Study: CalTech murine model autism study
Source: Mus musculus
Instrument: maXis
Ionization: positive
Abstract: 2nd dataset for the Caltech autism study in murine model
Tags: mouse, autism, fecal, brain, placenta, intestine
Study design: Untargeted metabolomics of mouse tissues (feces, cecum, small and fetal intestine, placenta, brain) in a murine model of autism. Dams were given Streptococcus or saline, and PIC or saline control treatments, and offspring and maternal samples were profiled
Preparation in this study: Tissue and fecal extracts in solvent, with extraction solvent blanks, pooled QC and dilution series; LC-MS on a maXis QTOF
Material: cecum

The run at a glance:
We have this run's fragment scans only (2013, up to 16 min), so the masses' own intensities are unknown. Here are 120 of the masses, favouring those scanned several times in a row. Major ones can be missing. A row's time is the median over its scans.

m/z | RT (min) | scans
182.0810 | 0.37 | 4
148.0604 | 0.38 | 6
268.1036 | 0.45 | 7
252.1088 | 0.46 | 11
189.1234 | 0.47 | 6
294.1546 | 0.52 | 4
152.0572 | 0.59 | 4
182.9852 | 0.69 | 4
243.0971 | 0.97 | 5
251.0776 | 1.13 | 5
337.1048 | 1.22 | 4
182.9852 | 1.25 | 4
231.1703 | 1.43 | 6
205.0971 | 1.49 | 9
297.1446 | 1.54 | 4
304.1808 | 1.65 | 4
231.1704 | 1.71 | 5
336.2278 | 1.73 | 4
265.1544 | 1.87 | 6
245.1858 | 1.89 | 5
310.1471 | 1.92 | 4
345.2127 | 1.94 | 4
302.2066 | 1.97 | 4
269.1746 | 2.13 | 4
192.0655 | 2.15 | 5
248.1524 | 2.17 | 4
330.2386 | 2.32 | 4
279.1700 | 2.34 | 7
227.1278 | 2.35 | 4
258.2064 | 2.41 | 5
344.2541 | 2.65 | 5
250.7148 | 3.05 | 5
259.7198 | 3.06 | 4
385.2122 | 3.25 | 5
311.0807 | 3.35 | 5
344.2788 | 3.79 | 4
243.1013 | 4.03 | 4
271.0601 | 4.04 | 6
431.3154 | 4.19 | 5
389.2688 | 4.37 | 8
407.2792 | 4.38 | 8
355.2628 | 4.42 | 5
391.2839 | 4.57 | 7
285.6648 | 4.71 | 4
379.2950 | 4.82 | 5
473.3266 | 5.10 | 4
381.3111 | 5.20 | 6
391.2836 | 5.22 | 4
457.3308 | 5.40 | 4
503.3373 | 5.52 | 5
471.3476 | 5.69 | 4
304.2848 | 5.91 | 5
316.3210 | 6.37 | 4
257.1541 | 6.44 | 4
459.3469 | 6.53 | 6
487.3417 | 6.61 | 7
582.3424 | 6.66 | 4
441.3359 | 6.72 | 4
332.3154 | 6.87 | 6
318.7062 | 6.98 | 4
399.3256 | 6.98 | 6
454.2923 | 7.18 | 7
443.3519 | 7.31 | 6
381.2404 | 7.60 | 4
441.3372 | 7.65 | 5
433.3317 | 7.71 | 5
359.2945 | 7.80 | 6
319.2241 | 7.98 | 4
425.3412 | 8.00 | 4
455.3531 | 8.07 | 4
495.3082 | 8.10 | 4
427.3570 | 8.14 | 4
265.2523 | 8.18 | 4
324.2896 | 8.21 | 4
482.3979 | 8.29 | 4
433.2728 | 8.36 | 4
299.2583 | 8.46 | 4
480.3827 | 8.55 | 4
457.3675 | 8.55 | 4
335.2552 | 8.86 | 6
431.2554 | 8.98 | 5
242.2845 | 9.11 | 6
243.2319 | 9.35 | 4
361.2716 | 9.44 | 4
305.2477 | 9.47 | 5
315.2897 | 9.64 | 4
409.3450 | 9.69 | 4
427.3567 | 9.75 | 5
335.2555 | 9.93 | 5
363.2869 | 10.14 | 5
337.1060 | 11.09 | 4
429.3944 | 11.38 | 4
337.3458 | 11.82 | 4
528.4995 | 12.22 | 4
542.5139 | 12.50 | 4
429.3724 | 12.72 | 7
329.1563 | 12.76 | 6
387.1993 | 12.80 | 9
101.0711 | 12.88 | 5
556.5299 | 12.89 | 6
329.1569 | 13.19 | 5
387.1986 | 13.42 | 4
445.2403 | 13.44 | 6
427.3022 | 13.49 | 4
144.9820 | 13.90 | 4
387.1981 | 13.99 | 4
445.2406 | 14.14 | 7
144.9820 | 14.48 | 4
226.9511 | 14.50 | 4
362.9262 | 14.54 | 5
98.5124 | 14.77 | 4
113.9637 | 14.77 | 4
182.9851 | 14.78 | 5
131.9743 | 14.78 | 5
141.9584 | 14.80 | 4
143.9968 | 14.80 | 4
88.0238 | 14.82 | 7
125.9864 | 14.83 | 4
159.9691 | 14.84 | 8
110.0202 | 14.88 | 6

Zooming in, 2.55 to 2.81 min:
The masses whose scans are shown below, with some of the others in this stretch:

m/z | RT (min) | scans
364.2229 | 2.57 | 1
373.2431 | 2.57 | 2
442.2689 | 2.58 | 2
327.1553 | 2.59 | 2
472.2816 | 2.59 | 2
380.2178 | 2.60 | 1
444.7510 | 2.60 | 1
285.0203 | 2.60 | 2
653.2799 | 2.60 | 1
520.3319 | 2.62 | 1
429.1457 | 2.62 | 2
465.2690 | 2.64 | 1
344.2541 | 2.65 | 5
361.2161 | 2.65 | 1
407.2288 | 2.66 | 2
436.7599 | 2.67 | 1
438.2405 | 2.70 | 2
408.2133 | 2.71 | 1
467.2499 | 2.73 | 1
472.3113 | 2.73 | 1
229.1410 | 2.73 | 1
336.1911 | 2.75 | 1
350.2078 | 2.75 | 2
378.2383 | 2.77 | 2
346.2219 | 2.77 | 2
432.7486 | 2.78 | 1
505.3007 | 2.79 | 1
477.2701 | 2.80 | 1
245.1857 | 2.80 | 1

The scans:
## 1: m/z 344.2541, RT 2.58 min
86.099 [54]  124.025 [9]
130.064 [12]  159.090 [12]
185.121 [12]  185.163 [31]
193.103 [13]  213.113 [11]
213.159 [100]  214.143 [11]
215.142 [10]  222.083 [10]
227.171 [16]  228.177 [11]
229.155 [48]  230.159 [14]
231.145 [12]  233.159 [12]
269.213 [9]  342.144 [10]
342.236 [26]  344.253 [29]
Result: C17H34N3O4+; most likely C17H33N3O4 as [M+H]+. No structure assigned. A better scan would help confirm this. (p = 0.75).
Assigned peaks:
- 344.253 = C17H34N3O4+ (precursor)
- 229.155 = C11H21N2O3+
- 215.142 = C15H19O+
- 214.143 = C11H20NO3+
- 213.159 = C11H21N2O2+
- 213.113 = C11H17O4+
- 185.163 = C10H21N2O+
- 130.064 = C9H8N+
Possible structures for C17H33N3O4 [M+H]+ (probability):
- Ile-Val-Ile, CCC(C)C(N)C(=O)NC(C(=O)NC(C(=O)O)C(C)CC)C(C)C 0.17
- Leu-Val-Ile, CCC(C)C(NC(=O)C(NC(=O)C(N)CC(C)C)C(C)C)C(=O)O 0.06
- Ile-Val-Leu, CCC(C)C(N)C(=O)NC(C(=O)NC(CC(C)C)C(=O)O)C(C)C 0.05
- Leu-Val-Leu, CC(C)CC(N)C(=O)NC(C(=O)NC(CC(C)C)C(=O)O)C(C)C 0.04
- none of these 0.68

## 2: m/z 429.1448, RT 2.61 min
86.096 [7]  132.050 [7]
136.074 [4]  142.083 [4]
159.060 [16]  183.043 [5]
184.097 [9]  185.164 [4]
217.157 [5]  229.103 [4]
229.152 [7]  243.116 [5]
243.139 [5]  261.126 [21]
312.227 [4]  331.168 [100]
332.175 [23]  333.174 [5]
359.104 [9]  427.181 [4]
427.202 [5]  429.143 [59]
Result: C15H30N2O8PS+; most likely C15H29N2O8PS as [M+H]+. No structure assigned. (p = 0.93). Likely class: Carboxylic acids and derivatives.
Assigned peaks:
- 429.143 = C15H30N2O8PS+ (precursor)
- 359.104 = C11H24N2O7PS+ loss of C4H6O
- 331.168 = C15H27N2O4S+ loss of H3PO4
- 217.157 = C15H21O+
- 184.097 = C9H14NO3+
- 86.096 = C5H12N+
Possible structures for C15H29N2O8PS [M+H]+ (probability):
- butanoyl-4'-phosphopantetheine, CCCC(=O)SCCNC(=O)CCNC(=O)C(O)C(C)(C)COP(=O)(O)O 0.10
- none of these 0.90

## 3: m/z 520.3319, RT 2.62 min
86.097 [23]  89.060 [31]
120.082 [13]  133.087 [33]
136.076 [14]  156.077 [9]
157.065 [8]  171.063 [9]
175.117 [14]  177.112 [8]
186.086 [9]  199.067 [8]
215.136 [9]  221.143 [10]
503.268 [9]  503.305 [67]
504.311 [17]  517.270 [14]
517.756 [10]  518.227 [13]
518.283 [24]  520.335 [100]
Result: Ion formula probably C22H50NO12+. (p = 0.75).
Assigned peaks:
- 520.335 = C22H50NO12+ (precursor)
- 503.305 = C22H47O12+ loss of NH3
- 177.112 = C8H17O4+
- 157.065 = C11H9O+
- 133.087 = C6H13O3+
- 89.060 = C4H9O2+

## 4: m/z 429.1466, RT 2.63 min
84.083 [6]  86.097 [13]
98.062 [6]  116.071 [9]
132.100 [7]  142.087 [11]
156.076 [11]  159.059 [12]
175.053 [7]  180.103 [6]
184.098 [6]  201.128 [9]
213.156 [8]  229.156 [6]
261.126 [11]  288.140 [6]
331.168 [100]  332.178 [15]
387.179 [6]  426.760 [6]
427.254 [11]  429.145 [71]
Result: C15H30N2O8PS+; most likely C15H29N2O8PS as [M+H]+. No structure assigned. (p = 0.90). Likely class: Carboxylic acids and derivatives. A better scan would help confirm this.
Assigned peaks:
- 429.145 = C15H30N2O8PS+ (precursor)
- 331.168 = C15H27N2O4S+ loss of H3PO4
- 288.140 = C10H27NO4PS+
- 201.128 = C14H17O+
- 184.098 = C9H14NO3+
- 159.059 = C6H11N2OS+
- 142.087 = C7H12NO2+
- 116.071 = C5H10NO2+
- 86.097 = C5H12N+
Possible structures for C15H29N2O8PS [M+H]+ (probability):
- butanoyl-4'-phosphopantetheine, CCCC(=O)SCCNC(=O)CCNC(=O)C(O)C(C)(C)COP(=O)(O)O 0.10
- none of these 0.90

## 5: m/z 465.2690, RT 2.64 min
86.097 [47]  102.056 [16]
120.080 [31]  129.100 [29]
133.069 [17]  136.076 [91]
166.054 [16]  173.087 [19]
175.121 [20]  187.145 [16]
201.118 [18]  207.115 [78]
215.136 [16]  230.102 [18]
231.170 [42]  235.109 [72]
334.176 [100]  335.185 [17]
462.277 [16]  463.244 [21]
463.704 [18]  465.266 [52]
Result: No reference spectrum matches. No confident formula. Fragments with one fitting formula: 102.056 C4H8NO2+, 86.097 C5H12N+. Commonly read as 86.097 (leucine or isoleucine immonium), though other structures fit.

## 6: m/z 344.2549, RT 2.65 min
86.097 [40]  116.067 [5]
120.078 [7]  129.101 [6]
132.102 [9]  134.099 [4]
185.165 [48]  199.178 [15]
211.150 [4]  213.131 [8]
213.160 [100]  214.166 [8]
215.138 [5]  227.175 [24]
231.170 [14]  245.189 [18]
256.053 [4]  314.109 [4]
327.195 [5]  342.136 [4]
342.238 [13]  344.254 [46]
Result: Tentatively Ile-Val-Leu, CCC(C)C(N)C(=O)NC(C(=O)NC(CC(C)C)C(=O)O)C(C)C or a related isomer (C17H33N3O4, [M+H]+). (p = 0.50). Likely class: Polypeptides.
Assigned peaks:
- 344.254 = C17H34N3O4+ (precursor)
- 231.170 = C11H23N2O3+
- 227.175 = C12H23N2O2+
- 215.138 = C10H19N2O3+
- 213.160 = C11H21N2O2+
- 185.165 = C10H21N2O+
- 132.102 = C6H14NO2+
- 129.101 = C6H13N2O+
- 86.097 = C5H12N+

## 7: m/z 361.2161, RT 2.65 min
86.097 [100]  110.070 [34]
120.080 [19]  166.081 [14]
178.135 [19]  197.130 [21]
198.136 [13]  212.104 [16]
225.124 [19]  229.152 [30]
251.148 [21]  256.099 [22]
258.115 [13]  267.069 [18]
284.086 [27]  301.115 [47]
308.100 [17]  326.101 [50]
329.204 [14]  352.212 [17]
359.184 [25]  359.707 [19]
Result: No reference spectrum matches. No confident formula. Fragments with one fitting formula: 86.097 C5H12N+. Commonly read as 86.097 (leucine or isoleucine immonium), though other structures fit.

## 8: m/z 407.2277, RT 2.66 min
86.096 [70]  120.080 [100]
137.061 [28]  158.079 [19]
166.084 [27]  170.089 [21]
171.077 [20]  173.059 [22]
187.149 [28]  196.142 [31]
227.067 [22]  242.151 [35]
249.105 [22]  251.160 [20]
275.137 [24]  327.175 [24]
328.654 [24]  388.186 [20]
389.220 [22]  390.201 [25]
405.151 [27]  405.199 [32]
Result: Ion formula probably C20H31N4O5+. (p = 0.81).
Assigned peaks:
- 390.201 = C20H28N3O5+ loss of NH3
- 389.220 = C20H29N4O4+ loss of H2O
- 275.137 = C15H19N2O3+
- 251.160 = C10H23N2O5+
- 227.067 = C9H11N2O5+
- 187.149 = C14H19+
- 173.059 = C11H9O2+
- 171.077 = C7H11N2O3+
- 120.080 = C8H10N+
- 86.096 = C5H12N+

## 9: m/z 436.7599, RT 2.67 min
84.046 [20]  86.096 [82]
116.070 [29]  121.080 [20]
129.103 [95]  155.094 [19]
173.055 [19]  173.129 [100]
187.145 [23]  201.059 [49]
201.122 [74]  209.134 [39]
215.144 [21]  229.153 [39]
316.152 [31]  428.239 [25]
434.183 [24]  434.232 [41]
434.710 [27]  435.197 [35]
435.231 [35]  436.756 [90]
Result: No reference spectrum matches. No confident formula. Fragments with one fitting formula: 116.070 C5H10NO2+, 86.096 C5H12N+. Commonly read as 86.096 (leucine or isoleucine immonium), though other structures fit.

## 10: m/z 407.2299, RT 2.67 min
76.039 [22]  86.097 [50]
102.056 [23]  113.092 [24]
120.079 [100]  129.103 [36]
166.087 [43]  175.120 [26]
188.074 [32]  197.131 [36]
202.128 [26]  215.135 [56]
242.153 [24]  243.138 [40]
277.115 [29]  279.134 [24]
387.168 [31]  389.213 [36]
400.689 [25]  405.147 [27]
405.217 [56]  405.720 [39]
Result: Ion formula probably C20H31N4O5+. A better scan would help confirm this.

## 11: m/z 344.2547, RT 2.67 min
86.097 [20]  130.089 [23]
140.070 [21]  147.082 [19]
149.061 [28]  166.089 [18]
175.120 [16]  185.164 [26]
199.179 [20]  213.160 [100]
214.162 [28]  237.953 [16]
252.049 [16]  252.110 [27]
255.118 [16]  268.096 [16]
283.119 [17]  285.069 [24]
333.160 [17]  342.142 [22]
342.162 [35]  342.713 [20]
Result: Composition C17H34N3O4+; not identified further. A better scan would help confirm this.

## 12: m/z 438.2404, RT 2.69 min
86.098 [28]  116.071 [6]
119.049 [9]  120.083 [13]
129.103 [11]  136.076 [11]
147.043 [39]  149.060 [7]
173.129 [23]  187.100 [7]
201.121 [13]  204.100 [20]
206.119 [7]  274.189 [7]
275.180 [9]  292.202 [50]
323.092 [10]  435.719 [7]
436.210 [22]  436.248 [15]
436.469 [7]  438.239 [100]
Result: [M+H]+ of C25H31N3O4; probably Dicoumaroyl Spermidine, O=C(C=Cc1ccc(O)cc1)NCCCCNCCCNC(=O)C=Cc1ccc(O)cc1 or a near isomer. (p = 0.75).
Assigned peaks:
- 438.239 = C25H32N3O4+ (precursor)
- 292.202 = C16H26N3O2+
- 275.180 = C21H23+
- 274.189 = C16H24N3O+
- 206.119 = C12H16NO2+
- 204.100 = C12H14NO2+
- 173.129 = C8H17N2O2+
- 149.060 = C9H9O2+
- 147.043 = C9H7O2+
- 136.076 = C8H10NO+
- 129.103 = C6H13N2O+
- 119.049 = C8H7O+
- 116.071 = C5H10NO2+
Possible structures for C25H31N3O4 [M+H]+ (probability):
- Dicoumaroyl Spermidine, O=C(C=Cc1ccc(O)cc1)NCCCCNCCCNC(=O)C=Cc1ccc(O)cc1 0.43
- NCCCNCCCCN(C(=O)C=Cc1ccc(O)cc1)C(=O)C=Cc1ccc(O)cc1 0.07
- NCCCCNCCCN(C(=O)C=Cc1ccc(O)cc1)C(=O)C=Cc1ccc(O)cc1 0.03
- none of these 0.47

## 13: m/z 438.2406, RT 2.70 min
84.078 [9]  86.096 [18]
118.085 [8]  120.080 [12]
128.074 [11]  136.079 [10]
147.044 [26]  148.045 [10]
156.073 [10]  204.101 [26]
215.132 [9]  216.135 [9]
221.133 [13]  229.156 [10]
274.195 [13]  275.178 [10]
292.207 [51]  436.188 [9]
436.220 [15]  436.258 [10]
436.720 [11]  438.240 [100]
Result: Tentatively Dicoumaroyl Spermidine, O=C(C=Cc1ccc(O)cc1)NCCCCNCCCNC(=O)C=Cc1ccc(O)cc1 (C25H31N3O4, [M+H]+). (p = 0.60).
Assigned peaks:
- 438.240 = C25H32N3O4+ (precursor)
- 292.207 = C21H26N+
- 275.178 = C21H23+
- 229.156 = C11H21N2O3+
- 221.133 = C17H17+
- 216.135 = C9H18N3O3+
- 204.101 = C12H14NO2+
- 147.044 = C9H7O2+
- 120.080 = C8H10N+
- 118.085 = C5H12NO2+
- 86.096 = C5H12N+
Possible structures for C25H31N3O4 [M+H]+ (probability):
- Dicoumaroyl Spermidine, O=C(C=Cc1ccc(O)cc1)NCCCCNCCCNC(=O)C=Cc1ccc(O)cc1 0.60
- NCCCNCCCCN(C(=O)C=Cc1ccc(O)cc1)C(=O)C=Cc1ccc(O)cc1 0.03
- none of these 0.37

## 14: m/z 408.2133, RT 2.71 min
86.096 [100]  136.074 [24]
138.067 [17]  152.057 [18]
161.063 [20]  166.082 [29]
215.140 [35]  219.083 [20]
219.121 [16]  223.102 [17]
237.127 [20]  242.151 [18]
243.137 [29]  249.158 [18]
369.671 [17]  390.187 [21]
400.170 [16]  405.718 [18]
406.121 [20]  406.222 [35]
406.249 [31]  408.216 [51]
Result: Ion formula probably C20H30N3O6+. A better scan would help confirm this.

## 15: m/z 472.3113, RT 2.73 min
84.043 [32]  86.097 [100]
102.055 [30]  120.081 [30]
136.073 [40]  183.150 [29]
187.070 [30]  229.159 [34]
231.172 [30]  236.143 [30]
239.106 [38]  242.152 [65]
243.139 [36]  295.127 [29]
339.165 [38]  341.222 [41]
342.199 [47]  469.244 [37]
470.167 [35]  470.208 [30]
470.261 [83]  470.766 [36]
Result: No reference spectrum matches. No confident formula. Fragments with one fitting formula: 120.081 C8H10N+, 102.055 C4H8NO2+, 86.097 C5H12N+. Commonly read as 120.081 (phenylalanine immonium), 86.097 (leucine or isoleucine immonium), though other structures fit.

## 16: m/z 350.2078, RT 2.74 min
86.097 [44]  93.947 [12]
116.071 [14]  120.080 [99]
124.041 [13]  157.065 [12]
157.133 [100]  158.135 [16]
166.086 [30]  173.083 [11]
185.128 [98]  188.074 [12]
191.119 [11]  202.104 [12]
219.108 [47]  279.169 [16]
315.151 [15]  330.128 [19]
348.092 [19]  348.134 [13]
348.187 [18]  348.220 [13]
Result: C18H28N3O4+; most likely C18H27N3O4 as [M+H]+. No structure assigned. (p = 0.84).
Assigned peaks:
- 279.169 = C15H23N2O3+ loss of C3H5NO
- 185.128 = C9H17N2O2+
- 166.086 = C9H12NO2+
- 157.133 = C8H17N2O+
- 157.065 = C11H9O+
- 120.080 = C8H10N+
- 116.071 = C5H10NO2+
- 86.097 = C5H12N+
Possible structures for C18H27N3O4 [M+H]+ (probability):
- Ala-Leu-Phe, CC(C)CC(NC(=O)C(C)N)C(=O)NC(Cc1ccccc1)C(=O)O 0.14
- Leu-Ala-Phe, CC(C)CC(N)C(=O)NC(C)C(=O)NC(Cc1ccccc1)C(=O)O 0.10
- Ala-Ile-Phe, CCC(C)C(NC(=O)C(C)N)C(=O)NC(Cc1ccccc1)C(=O)O 0.09
- Ile-Ala-Phe, CCC(C)C(N)C(=O)NC(C)C(=O)NC(Cc1ccccc1)C(=O)O 0.05
- none of these 0.62

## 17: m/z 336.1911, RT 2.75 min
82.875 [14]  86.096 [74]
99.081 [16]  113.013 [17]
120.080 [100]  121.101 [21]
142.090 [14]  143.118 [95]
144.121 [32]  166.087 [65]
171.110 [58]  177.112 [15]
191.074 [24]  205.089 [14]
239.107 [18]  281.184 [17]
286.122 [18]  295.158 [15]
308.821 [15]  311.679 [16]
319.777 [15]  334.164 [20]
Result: C17H26N3O4+; most likely C17H25N3O4 as [M+H]+. No structure assigned. (p = 0.81).
Assigned peaks:
- 281.184 = C15H25N2O3+ loss of C2HNO
- 239.107 = C16H15O2+
- 166.087 = C9H12NO2+
- 143.118 = C7H15N2O+
- 121.101 = C9H13+
- 120.080 = C8H10N+
- 99.081 = C6H11O+
- 86.096 = C5H12N+
Possible structures for C17H25N3O4 [M+H]+ (probability):
- Gly-Leu-Phe, CC(C)CC(NC(=O)CN)C(=O)NC(Cc1ccccc1)C(=O)O 0.29
- Leu-Gly-Phe, CC(C)CC(N)C(=O)NCC(=O)NC(Cc1ccccc1)C(=O)O 0.12
- Gly-Ile-Phe, CCC(C)C(NC(=O)CN)C(=O)NC(Cc1ccccc1)C(=O)O 0.06
- Ile-Gly-Phe, CCC(C)C(N)C(=O)NCC(=O)NC(Cc1ccccc1)C(=O)O 0.05
- none of these 0.48

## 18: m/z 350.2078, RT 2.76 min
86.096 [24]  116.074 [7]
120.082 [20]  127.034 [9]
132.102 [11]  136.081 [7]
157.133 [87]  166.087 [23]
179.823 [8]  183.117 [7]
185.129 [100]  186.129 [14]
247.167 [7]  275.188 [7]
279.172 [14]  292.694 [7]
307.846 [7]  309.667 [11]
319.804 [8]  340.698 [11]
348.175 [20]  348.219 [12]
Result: C18H28N3O4+; most likely C18H27N3O4 as [M+H]+. No structure assigned. (p = 0.84).
Assigned peaks:
- 186.129 = C13H16N+
- 185.129 = C9H17N2O2+
- 183.117 = C14H15+
- 166.087 = C9H12NO2+
- 157.133 = C8H17N2O+
- 132.102 = C6H14NO2+
- 86.096 = C5H12N+
Possible structures for C18H27N3O4 [M+H]+ (probability):
- Ala-Leu-Phe, CC(C)CC(NC(=O)C(C)N)C(=O)NC(Cc1ccccc1)C(=O)O 0.15
- Ala-Ile-Phe, CCC(C)C(NC(=O)C(C)N)C(=O)NC(Cc1ccccc1)C(=O)O 0.13
- Leu-Ala-Phe, CC(C)CC(N)C(=O)NC(C)C(=O)NC(Cc1ccccc1)C(=O)O 0.04
- none of these 0.68

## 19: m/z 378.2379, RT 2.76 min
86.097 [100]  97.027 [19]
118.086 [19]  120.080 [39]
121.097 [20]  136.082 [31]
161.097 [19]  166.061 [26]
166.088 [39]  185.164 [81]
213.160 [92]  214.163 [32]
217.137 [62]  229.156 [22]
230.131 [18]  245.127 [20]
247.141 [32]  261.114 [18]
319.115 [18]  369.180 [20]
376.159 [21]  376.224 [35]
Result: Ion formula probably C20H32N3O4+. (p = 0.81).
Assigned peaks:
- 245.127 = C14H17N2O2+
- 229.156 = C11H21N2O3+
- 213.160 = C11H21N2O2+
- 185.164 = C10H21N2O+
- 166.061 = C7H8N3O2+
- 161.097 = C11H13O+
- 121.097 = C4H13N2O2+
- 120.080 = C8H10N+
- 118.086 = C5H12NO2+
- 86.097 = C5H12N+
Possible structures for C20H31N3O4 [M+H]+ (probability):
- Leu-Val-Phe, CC(C)CC(N)C(=O)NC(C(=O)NC(Cc1ccccc1)C(=O)O)C(C)C 0.09
- Val-Ile-Phe, CCC(C)C(NC(=O)C(N)C(C)C)C(=O)NC(Cc1ccccc1)C(=O)O 0.08
- Ile-Val-Phe, CCC(C)C(N)C(=O)NC(C(=O)NC(Cc1ccccc1)C(=O)O)C(C)C 0.06
- Val-Leu-Phe, CC(C)CC(NC(=O)C(N)C(C)C)C(=O)NC(Cc1ccccc1)C(=O)O 0.04
- none of these 0.73

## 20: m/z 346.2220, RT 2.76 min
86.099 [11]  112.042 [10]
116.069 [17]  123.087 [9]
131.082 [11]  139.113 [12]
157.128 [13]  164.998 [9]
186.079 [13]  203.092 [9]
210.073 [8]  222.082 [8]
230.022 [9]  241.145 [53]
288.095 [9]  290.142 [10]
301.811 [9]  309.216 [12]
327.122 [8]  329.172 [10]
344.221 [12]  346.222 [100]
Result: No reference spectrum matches. No confident formula. Fragments with one fitting formula: 139.113 C9H15O+, 116.069 C5H10NO2+.

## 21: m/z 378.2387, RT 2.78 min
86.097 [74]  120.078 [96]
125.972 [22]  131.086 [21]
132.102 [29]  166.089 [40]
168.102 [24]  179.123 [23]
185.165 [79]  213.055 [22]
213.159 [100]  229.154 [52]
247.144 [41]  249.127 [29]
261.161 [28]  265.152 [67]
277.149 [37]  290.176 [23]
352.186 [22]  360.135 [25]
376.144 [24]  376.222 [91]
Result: Ion formula probably C20H32N3O4+. (p = 0.64).
Assigned peaks:
- 290.176 = C17H24NO3+ loss of C3H8N2O
- 265.152 = C14H21N2O3+
- 261.161 = C15H21N2O2+
- 249.127 = C18H17O+
- 247.144 = C14H19N2O2+
- 229.154 = C11H21N2O3+
- 213.159 = C11H21N2O2+
- 185.165 = C10H21N2O+
- 168.102 = C9H14NO2+
- 132.102 = C6H14NO2+
- 131.086 = C10H11+
- 86.097 = C5H12N+

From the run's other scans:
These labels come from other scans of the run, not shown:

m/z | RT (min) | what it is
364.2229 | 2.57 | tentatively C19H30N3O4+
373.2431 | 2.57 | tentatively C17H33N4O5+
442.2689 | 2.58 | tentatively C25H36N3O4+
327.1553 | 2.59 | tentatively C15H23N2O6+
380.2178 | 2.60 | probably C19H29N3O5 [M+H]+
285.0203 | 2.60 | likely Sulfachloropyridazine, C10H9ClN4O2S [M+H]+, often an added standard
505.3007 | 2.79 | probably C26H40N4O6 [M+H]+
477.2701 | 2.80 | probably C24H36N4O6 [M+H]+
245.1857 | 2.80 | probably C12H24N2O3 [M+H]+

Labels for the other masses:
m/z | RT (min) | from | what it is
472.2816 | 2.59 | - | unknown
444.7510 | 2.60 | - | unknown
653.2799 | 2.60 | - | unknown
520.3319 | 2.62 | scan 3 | tentatively C22H50NO12+
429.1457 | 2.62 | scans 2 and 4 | probably C15H29N2O8PS [M+H]+
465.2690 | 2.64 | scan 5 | unknown
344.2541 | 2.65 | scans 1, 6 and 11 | tentatively Ile-Val-Leu or an isomer, C17H33N3O4 [M+H]+
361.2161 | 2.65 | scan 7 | unknown
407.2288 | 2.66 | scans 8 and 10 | tentatively C20H31N4O5+
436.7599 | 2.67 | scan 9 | unknown
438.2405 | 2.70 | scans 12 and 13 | likely Dicoumaroyl Spermidine or an isomer, C25H31N3O4 [M+H]+
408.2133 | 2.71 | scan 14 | tentatively C20H30N3O6+
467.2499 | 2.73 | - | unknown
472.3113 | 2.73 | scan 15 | unknown
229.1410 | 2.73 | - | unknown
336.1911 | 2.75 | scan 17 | probably C17H25N3O4 [M+H]+
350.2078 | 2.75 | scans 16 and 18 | probably C18H27N3O4 [M+H]+
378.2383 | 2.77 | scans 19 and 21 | tentatively C20H32N3O4+
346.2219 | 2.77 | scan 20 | unknown
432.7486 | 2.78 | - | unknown